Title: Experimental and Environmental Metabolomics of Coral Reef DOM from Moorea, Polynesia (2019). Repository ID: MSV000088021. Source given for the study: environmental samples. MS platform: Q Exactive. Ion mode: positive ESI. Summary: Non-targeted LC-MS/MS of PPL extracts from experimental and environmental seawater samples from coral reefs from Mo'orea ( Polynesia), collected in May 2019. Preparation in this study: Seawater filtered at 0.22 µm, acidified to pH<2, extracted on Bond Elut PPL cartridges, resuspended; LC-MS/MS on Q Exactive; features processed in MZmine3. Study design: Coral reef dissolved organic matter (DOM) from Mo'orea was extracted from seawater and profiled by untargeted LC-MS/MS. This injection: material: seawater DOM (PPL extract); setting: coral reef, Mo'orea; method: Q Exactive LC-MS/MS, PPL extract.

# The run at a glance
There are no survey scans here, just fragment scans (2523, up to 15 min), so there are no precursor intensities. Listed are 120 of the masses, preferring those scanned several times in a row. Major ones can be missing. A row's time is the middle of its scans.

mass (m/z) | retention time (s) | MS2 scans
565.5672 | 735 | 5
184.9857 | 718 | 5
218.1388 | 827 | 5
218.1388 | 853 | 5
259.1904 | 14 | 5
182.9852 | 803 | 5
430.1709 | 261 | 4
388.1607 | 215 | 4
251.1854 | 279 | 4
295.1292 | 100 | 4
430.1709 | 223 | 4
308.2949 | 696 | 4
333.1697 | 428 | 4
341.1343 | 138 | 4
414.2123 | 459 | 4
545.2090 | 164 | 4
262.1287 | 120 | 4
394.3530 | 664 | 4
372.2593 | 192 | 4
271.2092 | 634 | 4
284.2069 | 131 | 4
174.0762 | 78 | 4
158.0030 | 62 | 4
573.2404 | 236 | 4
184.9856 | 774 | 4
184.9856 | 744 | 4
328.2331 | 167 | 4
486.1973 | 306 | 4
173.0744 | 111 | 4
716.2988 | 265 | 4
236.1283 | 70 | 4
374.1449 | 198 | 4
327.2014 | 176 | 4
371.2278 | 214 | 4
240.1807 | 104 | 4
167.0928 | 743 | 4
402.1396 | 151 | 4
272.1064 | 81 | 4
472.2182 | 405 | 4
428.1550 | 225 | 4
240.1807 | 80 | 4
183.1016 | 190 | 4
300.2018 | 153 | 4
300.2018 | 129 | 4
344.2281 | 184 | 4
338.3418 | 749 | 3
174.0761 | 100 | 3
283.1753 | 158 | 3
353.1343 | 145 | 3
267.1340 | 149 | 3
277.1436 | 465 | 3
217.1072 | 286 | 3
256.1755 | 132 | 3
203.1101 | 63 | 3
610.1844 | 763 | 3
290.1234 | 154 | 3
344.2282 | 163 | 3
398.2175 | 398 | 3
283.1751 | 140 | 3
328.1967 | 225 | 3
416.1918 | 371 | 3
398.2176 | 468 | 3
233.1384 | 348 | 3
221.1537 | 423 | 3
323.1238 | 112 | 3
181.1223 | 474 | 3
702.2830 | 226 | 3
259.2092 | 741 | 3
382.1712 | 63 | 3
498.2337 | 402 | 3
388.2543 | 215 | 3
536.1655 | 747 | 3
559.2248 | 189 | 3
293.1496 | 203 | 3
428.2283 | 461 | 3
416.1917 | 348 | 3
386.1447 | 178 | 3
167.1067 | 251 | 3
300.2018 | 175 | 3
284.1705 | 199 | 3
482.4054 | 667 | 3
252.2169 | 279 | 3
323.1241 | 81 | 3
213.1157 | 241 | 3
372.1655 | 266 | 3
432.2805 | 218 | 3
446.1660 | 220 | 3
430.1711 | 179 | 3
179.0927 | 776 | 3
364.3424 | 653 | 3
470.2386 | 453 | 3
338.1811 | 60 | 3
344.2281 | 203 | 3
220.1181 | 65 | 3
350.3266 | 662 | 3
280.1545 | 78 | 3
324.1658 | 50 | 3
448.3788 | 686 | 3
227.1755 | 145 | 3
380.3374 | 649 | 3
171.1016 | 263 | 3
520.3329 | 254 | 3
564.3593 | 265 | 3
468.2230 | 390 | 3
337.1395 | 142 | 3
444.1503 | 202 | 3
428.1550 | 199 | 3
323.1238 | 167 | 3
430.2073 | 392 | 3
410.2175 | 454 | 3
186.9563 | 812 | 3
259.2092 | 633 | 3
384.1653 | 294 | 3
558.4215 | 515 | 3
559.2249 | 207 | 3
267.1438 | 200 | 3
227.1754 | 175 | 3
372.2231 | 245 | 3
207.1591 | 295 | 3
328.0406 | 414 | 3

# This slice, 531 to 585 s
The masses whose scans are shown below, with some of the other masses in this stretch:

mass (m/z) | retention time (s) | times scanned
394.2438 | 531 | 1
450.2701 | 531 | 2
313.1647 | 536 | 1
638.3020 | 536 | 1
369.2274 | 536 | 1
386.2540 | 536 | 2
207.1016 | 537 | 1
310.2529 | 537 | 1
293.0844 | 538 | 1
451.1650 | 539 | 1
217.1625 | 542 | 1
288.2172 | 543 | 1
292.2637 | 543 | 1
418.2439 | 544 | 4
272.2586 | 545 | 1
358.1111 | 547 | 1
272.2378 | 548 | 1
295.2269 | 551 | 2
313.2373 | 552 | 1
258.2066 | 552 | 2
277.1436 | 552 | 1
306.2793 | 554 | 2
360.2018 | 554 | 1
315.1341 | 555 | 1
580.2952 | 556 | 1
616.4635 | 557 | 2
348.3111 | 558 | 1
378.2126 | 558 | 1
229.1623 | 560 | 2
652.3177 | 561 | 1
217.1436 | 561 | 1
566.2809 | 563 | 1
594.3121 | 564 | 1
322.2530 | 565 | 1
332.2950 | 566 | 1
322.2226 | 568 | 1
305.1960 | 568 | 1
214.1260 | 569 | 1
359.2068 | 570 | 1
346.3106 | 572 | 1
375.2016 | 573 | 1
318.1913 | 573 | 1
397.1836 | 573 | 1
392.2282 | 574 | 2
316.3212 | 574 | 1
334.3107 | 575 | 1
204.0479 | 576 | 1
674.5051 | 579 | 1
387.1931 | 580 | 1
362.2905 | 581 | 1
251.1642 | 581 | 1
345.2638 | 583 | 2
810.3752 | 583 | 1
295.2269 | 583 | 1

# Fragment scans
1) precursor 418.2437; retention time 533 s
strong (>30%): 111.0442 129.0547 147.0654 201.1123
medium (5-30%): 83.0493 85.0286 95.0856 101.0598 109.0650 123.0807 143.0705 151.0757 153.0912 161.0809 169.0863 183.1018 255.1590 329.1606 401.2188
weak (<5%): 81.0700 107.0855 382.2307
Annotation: The ion is C20H36NO8+.
Annotated peaks:
  81.0700 C6H9+
  83.0493 C5H7O+
  85.0286 C4H5O2+
  95.0856 C7H11+
  101.0598 C5H9O2+
  107.0855 C8H11+
  109.0650 C7H9O+
  111.0442 C6H7O2+
  123.0807 C8H11O+
  129.0547 C6H9O3+
  143.0705 C7H11O3+
  147.0654 C6H11O4+
  151.0757 C9H11O2+
  153.0912 C9H13O2+
  161.0809 C7H13O4+
  169.0863 C9H13O3+
  183.1018 C10H15O3+
  201.1123 C10H17O4+
  255.1590 C14H23O4+
  329.1606 C16H25O7+ loss of C4H11NO

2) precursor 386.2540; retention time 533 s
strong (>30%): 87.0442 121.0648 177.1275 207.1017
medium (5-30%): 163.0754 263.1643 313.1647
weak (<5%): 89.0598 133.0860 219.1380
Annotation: The ion is C20H36NO6+. Likely class: Benzene and substituted derivatives.
Annotated peaks:
  87.0442 C4H7O2+
  121.0648 C8H9O+
  163.0754 C10H11O2+
  177.1275 C12H17O+
  207.1017 C12H15O3+
  313.1647 C16H25O6+ loss of C4H11N

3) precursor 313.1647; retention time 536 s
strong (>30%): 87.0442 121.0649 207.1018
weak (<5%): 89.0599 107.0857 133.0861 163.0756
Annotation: Tentative composition C16H25O6+.
Annotated peaks:
  87.0442 C4H7O2+
  121.0649 C8H9O+
  207.1018 C12H15O3+

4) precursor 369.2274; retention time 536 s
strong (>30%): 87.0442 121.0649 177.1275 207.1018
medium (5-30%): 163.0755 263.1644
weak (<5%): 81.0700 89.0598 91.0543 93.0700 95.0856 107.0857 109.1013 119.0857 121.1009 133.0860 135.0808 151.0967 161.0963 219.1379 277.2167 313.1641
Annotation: The ion is C20H33O6+. Likely class: Benzene and substituted derivatives.
Annotated peaks:
  87.0442 C4H7O2+
  121.0649 C8H9O+
  163.0755 C10H11O2+
  177.1275 C12H17O+
  207.1018 C12H15O3+
  263.1644 C16H23O3+

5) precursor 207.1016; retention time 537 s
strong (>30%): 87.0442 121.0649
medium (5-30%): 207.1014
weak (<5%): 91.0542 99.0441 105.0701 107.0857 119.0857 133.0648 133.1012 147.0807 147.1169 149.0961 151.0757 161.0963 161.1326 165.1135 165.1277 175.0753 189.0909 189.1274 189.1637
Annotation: The ion is C12H15O3+.
Annotated peaks:
  87.0442 C4H7O2+
  121.0649 C8H9O+ loss of C4H6O2
  207.1014 C12H15O3+ (precursor)

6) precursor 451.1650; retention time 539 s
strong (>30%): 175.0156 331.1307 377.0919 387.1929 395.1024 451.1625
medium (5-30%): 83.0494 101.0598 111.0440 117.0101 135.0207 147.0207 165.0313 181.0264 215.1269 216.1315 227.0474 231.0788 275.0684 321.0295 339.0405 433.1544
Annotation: Tentative composition C19H33O8P2+.
Annotated peaks:
  83.0494 C5H7O+
  101.0598 C5H9O2+
  111.0440 C6H7O2+
  135.0207 C4H8O3P+
  147.0207 C5H8O3P+
  165.0313 C5H10O4P+
  175.0156 C6H8O4P+
  181.0264 C5H10O5P+
  227.0474 C10H12O4P+
  231.0788 C10H16O4P+
  321.0295 C11H15O7P2+
  339.0405 C11H17O8P2+
  377.0919 C15H23O7P2+ loss of C4H10O
  395.1024 C15H25O8P2+ loss of C4H8
  433.1544 C19H31O7P2+ loss of H2O
  451.1625 C19H33O8P2+ (precursor)

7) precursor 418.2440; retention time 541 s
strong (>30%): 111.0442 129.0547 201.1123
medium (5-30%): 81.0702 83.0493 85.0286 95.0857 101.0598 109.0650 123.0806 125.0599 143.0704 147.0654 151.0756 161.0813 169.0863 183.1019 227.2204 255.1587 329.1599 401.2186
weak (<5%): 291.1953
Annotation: The ion is C20H36NO8+.
Annotated peaks:
  81.0702 C6H9+
  83.0493 C5H7O+
  85.0286 C4H5O2+
  95.0857 C7H11+
  101.0598 C5H9O2+
  109.0650 C7H9O+
  111.0442 C6H7O2+
  123.0806 C8H11O+
  125.0599 C7H9O2+
  129.0547 C6H9O3+
  143.0704 C7H11O3+
  147.0654 C6H11O4+
  151.0756 C9H11O2+
  161.0813 C7H13O4+
  169.0863 C9H13O3+
  183.1019 C10H15O3+
  201.1123 C10H17O4+
  255.1587 C14H23O4+
  291.1953 C18H27O3+
  329.1599 C16H25O7+ loss of C4H11NO
  401.2186 C20H33O8+ loss of NH3

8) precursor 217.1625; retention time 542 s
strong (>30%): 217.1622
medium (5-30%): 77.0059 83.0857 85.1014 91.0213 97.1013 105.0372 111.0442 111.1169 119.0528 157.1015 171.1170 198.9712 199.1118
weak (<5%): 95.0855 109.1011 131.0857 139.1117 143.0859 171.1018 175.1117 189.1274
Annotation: Likely formula C12H24OS ([M+H]+, ion C12H25OS+).
Annotated peaks:
  77.0059 C2H5OS+
  83.0857 C6H11+
  85.1014 C6H13+
  91.0213 C3H7OS+
  95.0855 C7H11+
  97.1013 C7H13+
  105.0372 C4H9OS+
  109.1011 C8H13+
  111.1169 C8H15+
  119.0528 C5H11OS+ loss of C7H14
  139.1117 C9H15O+
  217.1622 C12H25OS+ (precursor)

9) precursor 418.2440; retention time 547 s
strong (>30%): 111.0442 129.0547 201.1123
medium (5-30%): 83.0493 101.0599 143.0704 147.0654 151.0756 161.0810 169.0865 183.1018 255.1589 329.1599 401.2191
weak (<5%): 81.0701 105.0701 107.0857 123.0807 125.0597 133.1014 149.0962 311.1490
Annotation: The ion is C20H36NO8+.
Annotated peaks:
  81.0701 C6H9+
  83.0493 C5H7O+
  101.0599 C5H9O2+
  107.0857 C8H11+
  111.0442 C6H7O2+
  123.0807 C8H11O+
  129.0547 C6H9O3+
  143.0704 C7H11O3+
  147.0654 C6H11O4+
  151.0756 C9H11O2+
  161.0810 C7H13O4+
  169.0865 C9H13O3+
  183.1018 C10H15O3+
  201.1123 C10H17O4+
  255.1589 C14H23O4+
  329.1599 C16H25O7+ loss of C4H11NO

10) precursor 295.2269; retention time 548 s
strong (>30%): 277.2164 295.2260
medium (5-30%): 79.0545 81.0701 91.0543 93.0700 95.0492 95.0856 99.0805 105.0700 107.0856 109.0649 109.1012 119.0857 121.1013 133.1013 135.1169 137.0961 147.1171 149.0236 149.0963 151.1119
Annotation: The ion is C18H31O3+.
Annotated peaks:
  79.0545 C6H7+
  81.0701 C6H9+
  91.0543 C7H7+
  93.0700 C7H9+
  95.0492 C6H7O+
  95.0856 C7H11+
  99.0805 C6H11O+
  105.0700 C8H9+
  107.0856 C8H11+
  109.0649 C7H9O+
  109.1012 C8H13+
  119.0857 C9H11+
  121.1013 C9H13+
  133.1013 C10H13+
  135.1169 C10H15+
  137.0961 C9H13O+
  147.1171 C11H15+
  149.0963 C10H13O+
  151.1119 C10H15O+
  277.2164 C18H29O2+ loss of H2O
  295.2260 C18H31O3+ (precursor)

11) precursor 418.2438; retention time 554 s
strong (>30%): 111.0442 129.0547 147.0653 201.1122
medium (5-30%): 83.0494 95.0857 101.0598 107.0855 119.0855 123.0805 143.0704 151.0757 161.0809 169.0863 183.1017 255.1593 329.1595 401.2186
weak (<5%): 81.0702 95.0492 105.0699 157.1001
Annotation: The ion is C20H36NO8+.
Annotated peaks:
  81.0702 C6H9+
  83.0494 C5H7O+
  95.0492 C6H7O+
  95.0857 C7H11+
  101.0598 C5H9O2+
  105.0699 C8H9+
  107.0855 C8H11+
  111.0442 C6H7O2+
  119.0855 C9H11+
  123.0805 C8H11O+
  129.0547 C6H9O3+
  143.0704 C7H11O3+
  147.0653 C6H11O4+
  151.0757 C9H11O2+
  161.0809 C7H13O4+
  169.0863 C9H13O3+
  183.1017 C10H15O3+
  201.1122 C10H17O4+
  255.1593 C14H23O4+
  329.1595 C16H25O7+ loss of C4H11NO
  401.2186 C20H33O8+ loss of NH3

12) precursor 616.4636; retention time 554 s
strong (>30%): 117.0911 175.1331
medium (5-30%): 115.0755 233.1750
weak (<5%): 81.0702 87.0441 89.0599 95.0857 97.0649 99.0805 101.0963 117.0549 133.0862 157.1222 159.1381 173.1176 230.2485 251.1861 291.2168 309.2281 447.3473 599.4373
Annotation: PPG (10), CC(O)COC(C)COC(C)COC(C)COC(C)COC(C)COC(C)COC(C)COC(C)COC(C)CO or a close isomer (C30H62O11, [M+NH4]+). Likely class: Organooxygen compounds.
Annotated peaks:
  99.0805 C6H11O+
  101.0963 C6H13O+
  115.0755 C6H11O2+
  117.0911 C6H13O2+
  175.1331 C9H19O3+
  233.1750 C12H25O4+
Chance of each structure for C30H62O11 [M+NH4]+:
  PPG (10), CC(O)COC(C)COC(C)COC(C)COC(C)COC(C)COC(C)COC(C)COC(C)COC(C)CO, p=48%
  CC(O)COC(C)COC(C)COC(C)COC(C)COCC(C)OCC(C)OCC(C)OCC(C)OCC(C)O, p=10%
  not listed, p=42%

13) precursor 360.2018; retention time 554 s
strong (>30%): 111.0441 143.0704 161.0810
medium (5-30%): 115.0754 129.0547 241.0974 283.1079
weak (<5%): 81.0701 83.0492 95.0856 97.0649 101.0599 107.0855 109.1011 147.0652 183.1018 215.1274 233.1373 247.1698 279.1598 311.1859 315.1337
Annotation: Tentative composition C17H30NO7+.
Annotated peaks:
  83.0492 C5H7O+
  111.0441 C6H7O2+
  115.0754 C6H11O2+
  129.0547 C6H9O3+
  143.0704 C7H11O3+
  161.0810 C7H13O4+
  215.1274 C11H19O4+
  247.1698 C16H23O2+

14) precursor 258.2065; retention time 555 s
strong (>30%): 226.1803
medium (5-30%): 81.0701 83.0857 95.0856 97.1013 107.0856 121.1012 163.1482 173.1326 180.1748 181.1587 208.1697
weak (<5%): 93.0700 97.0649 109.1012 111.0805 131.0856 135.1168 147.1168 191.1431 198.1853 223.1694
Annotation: The ion is C14H28NO3+. Likely class: Fatty Acyls.
Annotated peaks:
  81.0701 C6H9+
  83.0857 C6H11+
  93.0700 C7H9+
  95.0856 C7H11+
  97.1013 C7H13+
  107.0856 C8H11+
  121.1012 C9H13+
  163.1482 C12H19+
  173.1326 C13H17+
  180.1748 C12H22N+ loss of C2H6O3
  181.1587 C12H21O+ loss of C2H7NO2
  198.1853 C12H24NO+ loss of C2H4O2
  208.1697 C13H22NO+
  226.1803 C13H24NO2+ loss of CH4O

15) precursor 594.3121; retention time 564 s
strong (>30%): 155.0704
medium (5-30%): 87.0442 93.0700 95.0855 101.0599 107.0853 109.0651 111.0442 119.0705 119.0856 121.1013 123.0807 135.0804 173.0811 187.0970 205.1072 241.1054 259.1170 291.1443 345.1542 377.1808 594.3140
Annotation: Tentative composition C27H48NO13+.
Annotated peaks:
  87.0442 C4H7O2+
  93.0700 C7H9+
  95.0855 C7H11+
  101.0599 C5H9O2+
  107.0853 C8H11+
  109.0651 C7H9O+
  111.0442 C6H7O2+
  119.0705 C5H11O3+
  119.0856 C9H11+
  121.1013 C9H13+
  123.0807 C8H11O+
  135.0804 C9H11O+
  155.0704 C8H11O3+
  173.0811 C8H13O4+
  187.0970 C9H15O4+
  205.1072 C9H17O5+
  259.1170 C12H19O6+
  291.1443 C13H23O7+
  345.1542 C16H25O8+
  377.1808 C17H29O9+
  594.3140 C27H48NO13+ (precursor)

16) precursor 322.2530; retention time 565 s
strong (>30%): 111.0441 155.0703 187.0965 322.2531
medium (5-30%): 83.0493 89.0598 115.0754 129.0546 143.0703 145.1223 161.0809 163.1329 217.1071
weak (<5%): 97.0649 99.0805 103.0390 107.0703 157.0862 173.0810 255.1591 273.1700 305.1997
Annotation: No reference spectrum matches. No confident formula. Small ions: 145.1223 C8H17O2+, 115.0754 C6H11O2+, 111.0441 C6H7O2+, 89.0598 C4H9O2+, 83.0493 C5H7O+. Commonly read as 89.0598 (polyethylene glycol unit), though other structures fit.

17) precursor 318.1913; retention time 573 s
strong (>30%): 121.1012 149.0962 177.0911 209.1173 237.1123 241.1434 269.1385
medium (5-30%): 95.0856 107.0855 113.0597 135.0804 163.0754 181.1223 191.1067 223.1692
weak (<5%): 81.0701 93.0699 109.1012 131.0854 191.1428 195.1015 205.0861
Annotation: Likely formula C15H24O6 ([M+NH4]+, ion C15H28NO6+).
Annotated peaks:
  81.0701 C6H9+
  95.0856 C7H11+
  107.0855 C8H11+
  113.0597 C6H9O2+
  121.1012 C9H13+
  135.0804 C9H11O+
  149.0962 C10H13O+
  163.0754 C10H11O2+
  181.1223 C11H17O2+
  191.1067 C12H15O2+
  209.1173 C12H17O3+
  223.1692 C14H23O2+ loss of CH5NO4
  237.1123 C13H17O4+
  241.1434 C13H21O4+ loss of C2H7NO2
  269.1385 C14H21O5+

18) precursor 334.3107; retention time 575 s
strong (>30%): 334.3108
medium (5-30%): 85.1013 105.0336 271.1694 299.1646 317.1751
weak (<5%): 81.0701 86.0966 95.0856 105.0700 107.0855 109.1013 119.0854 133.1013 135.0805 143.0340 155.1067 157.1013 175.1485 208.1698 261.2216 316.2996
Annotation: The ion is C22H40NO+.

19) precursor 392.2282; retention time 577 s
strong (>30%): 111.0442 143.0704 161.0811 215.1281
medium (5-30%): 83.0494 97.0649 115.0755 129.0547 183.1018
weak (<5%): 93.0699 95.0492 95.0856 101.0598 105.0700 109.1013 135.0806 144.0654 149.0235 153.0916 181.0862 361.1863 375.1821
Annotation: Likely formula C18H30O8 ([M+NH4]+, ion C18H34NO8+).
Annotated peaks:
  83.0494 C5H7O+
  97.0649 C6H9O+
  111.0442 C6H7O2+
  115.0755 C6H11O2+
  129.0547 C6H9O3+
  143.0704 C7H11O3+
  161.0811 C7H13O4+
  183.1018 C10H15O3+
  215.1281 C11H19O4+
Chance of each structure for C18H30O8 [M+NH4]+:
  COC(=O)CCCCC(=O)OCCCCOC(=O)CCCCC(=O)OC, p=27%
  not listed, p=73%

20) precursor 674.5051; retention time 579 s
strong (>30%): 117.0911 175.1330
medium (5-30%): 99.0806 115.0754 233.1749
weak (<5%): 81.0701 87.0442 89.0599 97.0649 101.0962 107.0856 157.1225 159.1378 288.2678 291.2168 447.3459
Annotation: Likely PPG (11), CC(O)COC(C)COC(C)COC(C)COC(C)COC(C)COC(C)COC(C)COC(C)COC(C)COC(C)CO (C33H68O12, [M+NH4]+). Likely class: Organooxygen compounds.
Annotated peaks:
  99.0806 C6H11O+
  101.0962 C6H13O+
  115.0754 C6H11O2+
  117.0911 C6H13O2+
  175.1330 C9H19O3+
  233.1749 C12H25O4+
Chance of each structure for C33H68O12 [M+NH4]+:
  PPG (11), CC(O)COC(C)COC(C)COC(C)COC(C)COC(C)COC(C)COC(C)COC(C)COC(C)COC(C)CO, p=71%
  not listed, p=29%

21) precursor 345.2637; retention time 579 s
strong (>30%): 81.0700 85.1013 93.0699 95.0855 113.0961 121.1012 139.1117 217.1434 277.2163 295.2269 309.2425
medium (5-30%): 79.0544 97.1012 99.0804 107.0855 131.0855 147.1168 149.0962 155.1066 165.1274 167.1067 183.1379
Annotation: A weak lead: FA 18:1;O3 methyl ester, C19H36O5, [M+H]+.
Annotated peaks:
  79.0544 C6H7+
  81.0700 C6H9+
  85.1013 C6H13+
  93.0699 C7H9+
  95.0855 C7H11+
  97.1012 C7H13+
  99.0804 C6H11O+
  107.0855 C8H11+
  113.0961 C7H13O+
  121.1012 C9H13+
  131.0855 C10H11+
  139.1117 C9H15O+
  147.1168 C11H15+
  149.0962 C10H13O+
  155.1066 C9H15O2+
  165.1274 C11H17O+
  167.1067 C10H15O2+
  183.1379 C11H19O2+
  217.1434 C11H21O4+
  277.2163 C18H29O2+
  295.2269 C18H31O3+
  309.2425 C19H33O3+ loss of 2 H2O

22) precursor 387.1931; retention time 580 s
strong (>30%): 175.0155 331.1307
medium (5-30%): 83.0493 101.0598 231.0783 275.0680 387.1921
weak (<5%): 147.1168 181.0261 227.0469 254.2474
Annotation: Tentative composition C21H27N2O5+. This scan alone may not settle the call.

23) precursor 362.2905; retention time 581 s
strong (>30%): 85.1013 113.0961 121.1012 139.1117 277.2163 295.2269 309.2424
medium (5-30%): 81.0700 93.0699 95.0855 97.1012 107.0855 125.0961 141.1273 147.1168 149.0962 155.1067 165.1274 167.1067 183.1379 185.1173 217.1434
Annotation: Elutes with scan 21, and the two masses fit one molecule, C19H36O5, as [M+H]+ there and [M+NH4]+ here. A weak lead: FA 18:1;O3 methyl ester, C19H36O5, [M+NH4]+.
Annotated peaks:
  81.0700 C6H9+
  85.1013 C6H13+
  93.0699 C7H9+
  95.0855 C7H11+
  97.1012 C7H13+
  107.0855 C8H11+
  113.0961 C7H13O+
  121.1012 C9H13+
  125.0961 C8H13O+
  139.1117 C9H15O+
  141.1273 C9H17O+
  147.1168 C11H15+
  149.0962 C10H13O+
  155.1067 C9H15O2+
  165.1274 C11H17O+
  167.1067 C10H15O2+
  183.1379 C11H19O2+
  185.1173 C10H17O3+
  217.1434 C11H21O4+
  277.2163 C18H29O2+
  295.2269 C18H31O3+
  309.2424 C19H33O3+ loss of 2 H2O + NH3

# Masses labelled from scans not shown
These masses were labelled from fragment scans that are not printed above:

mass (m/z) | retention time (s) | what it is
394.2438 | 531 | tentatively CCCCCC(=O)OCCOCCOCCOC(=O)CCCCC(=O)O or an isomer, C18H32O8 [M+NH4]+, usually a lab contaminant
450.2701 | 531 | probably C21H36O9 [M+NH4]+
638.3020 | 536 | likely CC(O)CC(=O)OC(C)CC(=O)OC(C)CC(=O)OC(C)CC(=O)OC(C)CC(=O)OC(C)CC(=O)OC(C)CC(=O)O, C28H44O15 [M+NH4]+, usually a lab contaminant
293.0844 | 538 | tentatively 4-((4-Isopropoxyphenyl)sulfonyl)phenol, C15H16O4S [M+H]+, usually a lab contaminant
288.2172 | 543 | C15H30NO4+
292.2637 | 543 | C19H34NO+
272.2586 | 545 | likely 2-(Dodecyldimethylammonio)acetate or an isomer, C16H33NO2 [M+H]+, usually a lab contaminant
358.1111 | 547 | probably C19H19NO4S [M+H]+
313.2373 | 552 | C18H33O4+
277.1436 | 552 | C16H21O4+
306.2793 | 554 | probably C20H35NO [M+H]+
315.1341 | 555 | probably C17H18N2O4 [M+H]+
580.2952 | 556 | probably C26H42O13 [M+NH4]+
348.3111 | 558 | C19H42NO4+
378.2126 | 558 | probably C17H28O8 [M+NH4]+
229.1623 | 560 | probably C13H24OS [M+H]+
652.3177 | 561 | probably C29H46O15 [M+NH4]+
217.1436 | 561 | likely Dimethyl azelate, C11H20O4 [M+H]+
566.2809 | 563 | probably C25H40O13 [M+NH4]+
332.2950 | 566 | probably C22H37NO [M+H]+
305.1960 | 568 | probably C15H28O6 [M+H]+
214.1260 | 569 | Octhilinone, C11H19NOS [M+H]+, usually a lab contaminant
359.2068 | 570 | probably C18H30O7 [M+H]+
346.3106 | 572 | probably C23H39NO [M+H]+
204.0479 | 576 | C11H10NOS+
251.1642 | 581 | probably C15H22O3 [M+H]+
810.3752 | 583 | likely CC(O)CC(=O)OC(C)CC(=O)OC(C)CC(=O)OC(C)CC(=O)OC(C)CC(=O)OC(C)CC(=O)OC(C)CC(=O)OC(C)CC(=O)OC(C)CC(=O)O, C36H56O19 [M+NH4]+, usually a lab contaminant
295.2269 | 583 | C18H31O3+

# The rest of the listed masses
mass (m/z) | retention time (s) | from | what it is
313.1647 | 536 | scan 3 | tentatively C16H25O6+
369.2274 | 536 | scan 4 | C20H33O6+
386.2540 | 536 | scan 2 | C20H36NO6+
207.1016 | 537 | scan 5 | C12H15O3+
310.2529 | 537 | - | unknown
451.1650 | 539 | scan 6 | tentatively C19H33O8P2+
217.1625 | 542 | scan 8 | probably C12H24OS [M+H]+
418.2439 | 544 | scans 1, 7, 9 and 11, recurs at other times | C20H36NO8+ (perhaps background, or a peak's tail)
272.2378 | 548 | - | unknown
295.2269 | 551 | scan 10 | C18H31O3+
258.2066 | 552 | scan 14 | C14H28NO3+
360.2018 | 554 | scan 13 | tentatively C17H30NO7+
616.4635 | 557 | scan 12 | PPG (10) or an isomer, C30H62O11 [M+NH4]+, usually a lab contaminant
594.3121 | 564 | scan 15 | tentatively C27H48NO13+
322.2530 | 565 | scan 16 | unknown
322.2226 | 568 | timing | probably [M+NH4]+ of the molecule that gives 305.1960 (C15H28O6)
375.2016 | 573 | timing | probably [M+H]+ of the molecule that gives 392.2282 (C18H30O8)
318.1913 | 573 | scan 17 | probably C15H24O6 [M+NH4]+
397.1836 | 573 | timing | probably [M+Na]+ of the molecule that gives 392.2282 (C18H30O8)
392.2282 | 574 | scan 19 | probably C18H30O8 [M+NH4]+
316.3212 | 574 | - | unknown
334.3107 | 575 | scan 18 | probably C22H40NO+
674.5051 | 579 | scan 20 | likely PPG (11), C33H68O12 [M+NH4]+, usually a lab contaminant
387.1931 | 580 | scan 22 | tentatively C21H27N2O5+
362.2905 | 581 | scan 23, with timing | probably [M+NH4]+ of the molecule that gives 345.2638 (tentatively FA 18:1;O3 methyl ester)
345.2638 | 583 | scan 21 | tentatively FA 18:1;O3 methyl ester, C19H36O5 [M+H]+

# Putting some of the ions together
- At 568 s, 2 masses probably come from one molecule, C15H28O6: 305.1960 [M+H]+ and 322.2226 [M+NH4]+.
- At 574 s, 3 masses probably come from one molecule, C18H30O8: 392.2282 [M+NH4]+, 375.2016 [M+H]+ and 397.1836 [M+Na]+.
- At 583 s, 2 masses probably come from one molecule, tentatively FA 18:1;O3 methyl ester (C19H36O5): 345.2638 [M+H]+ and 362.2905 [M+NH4]+.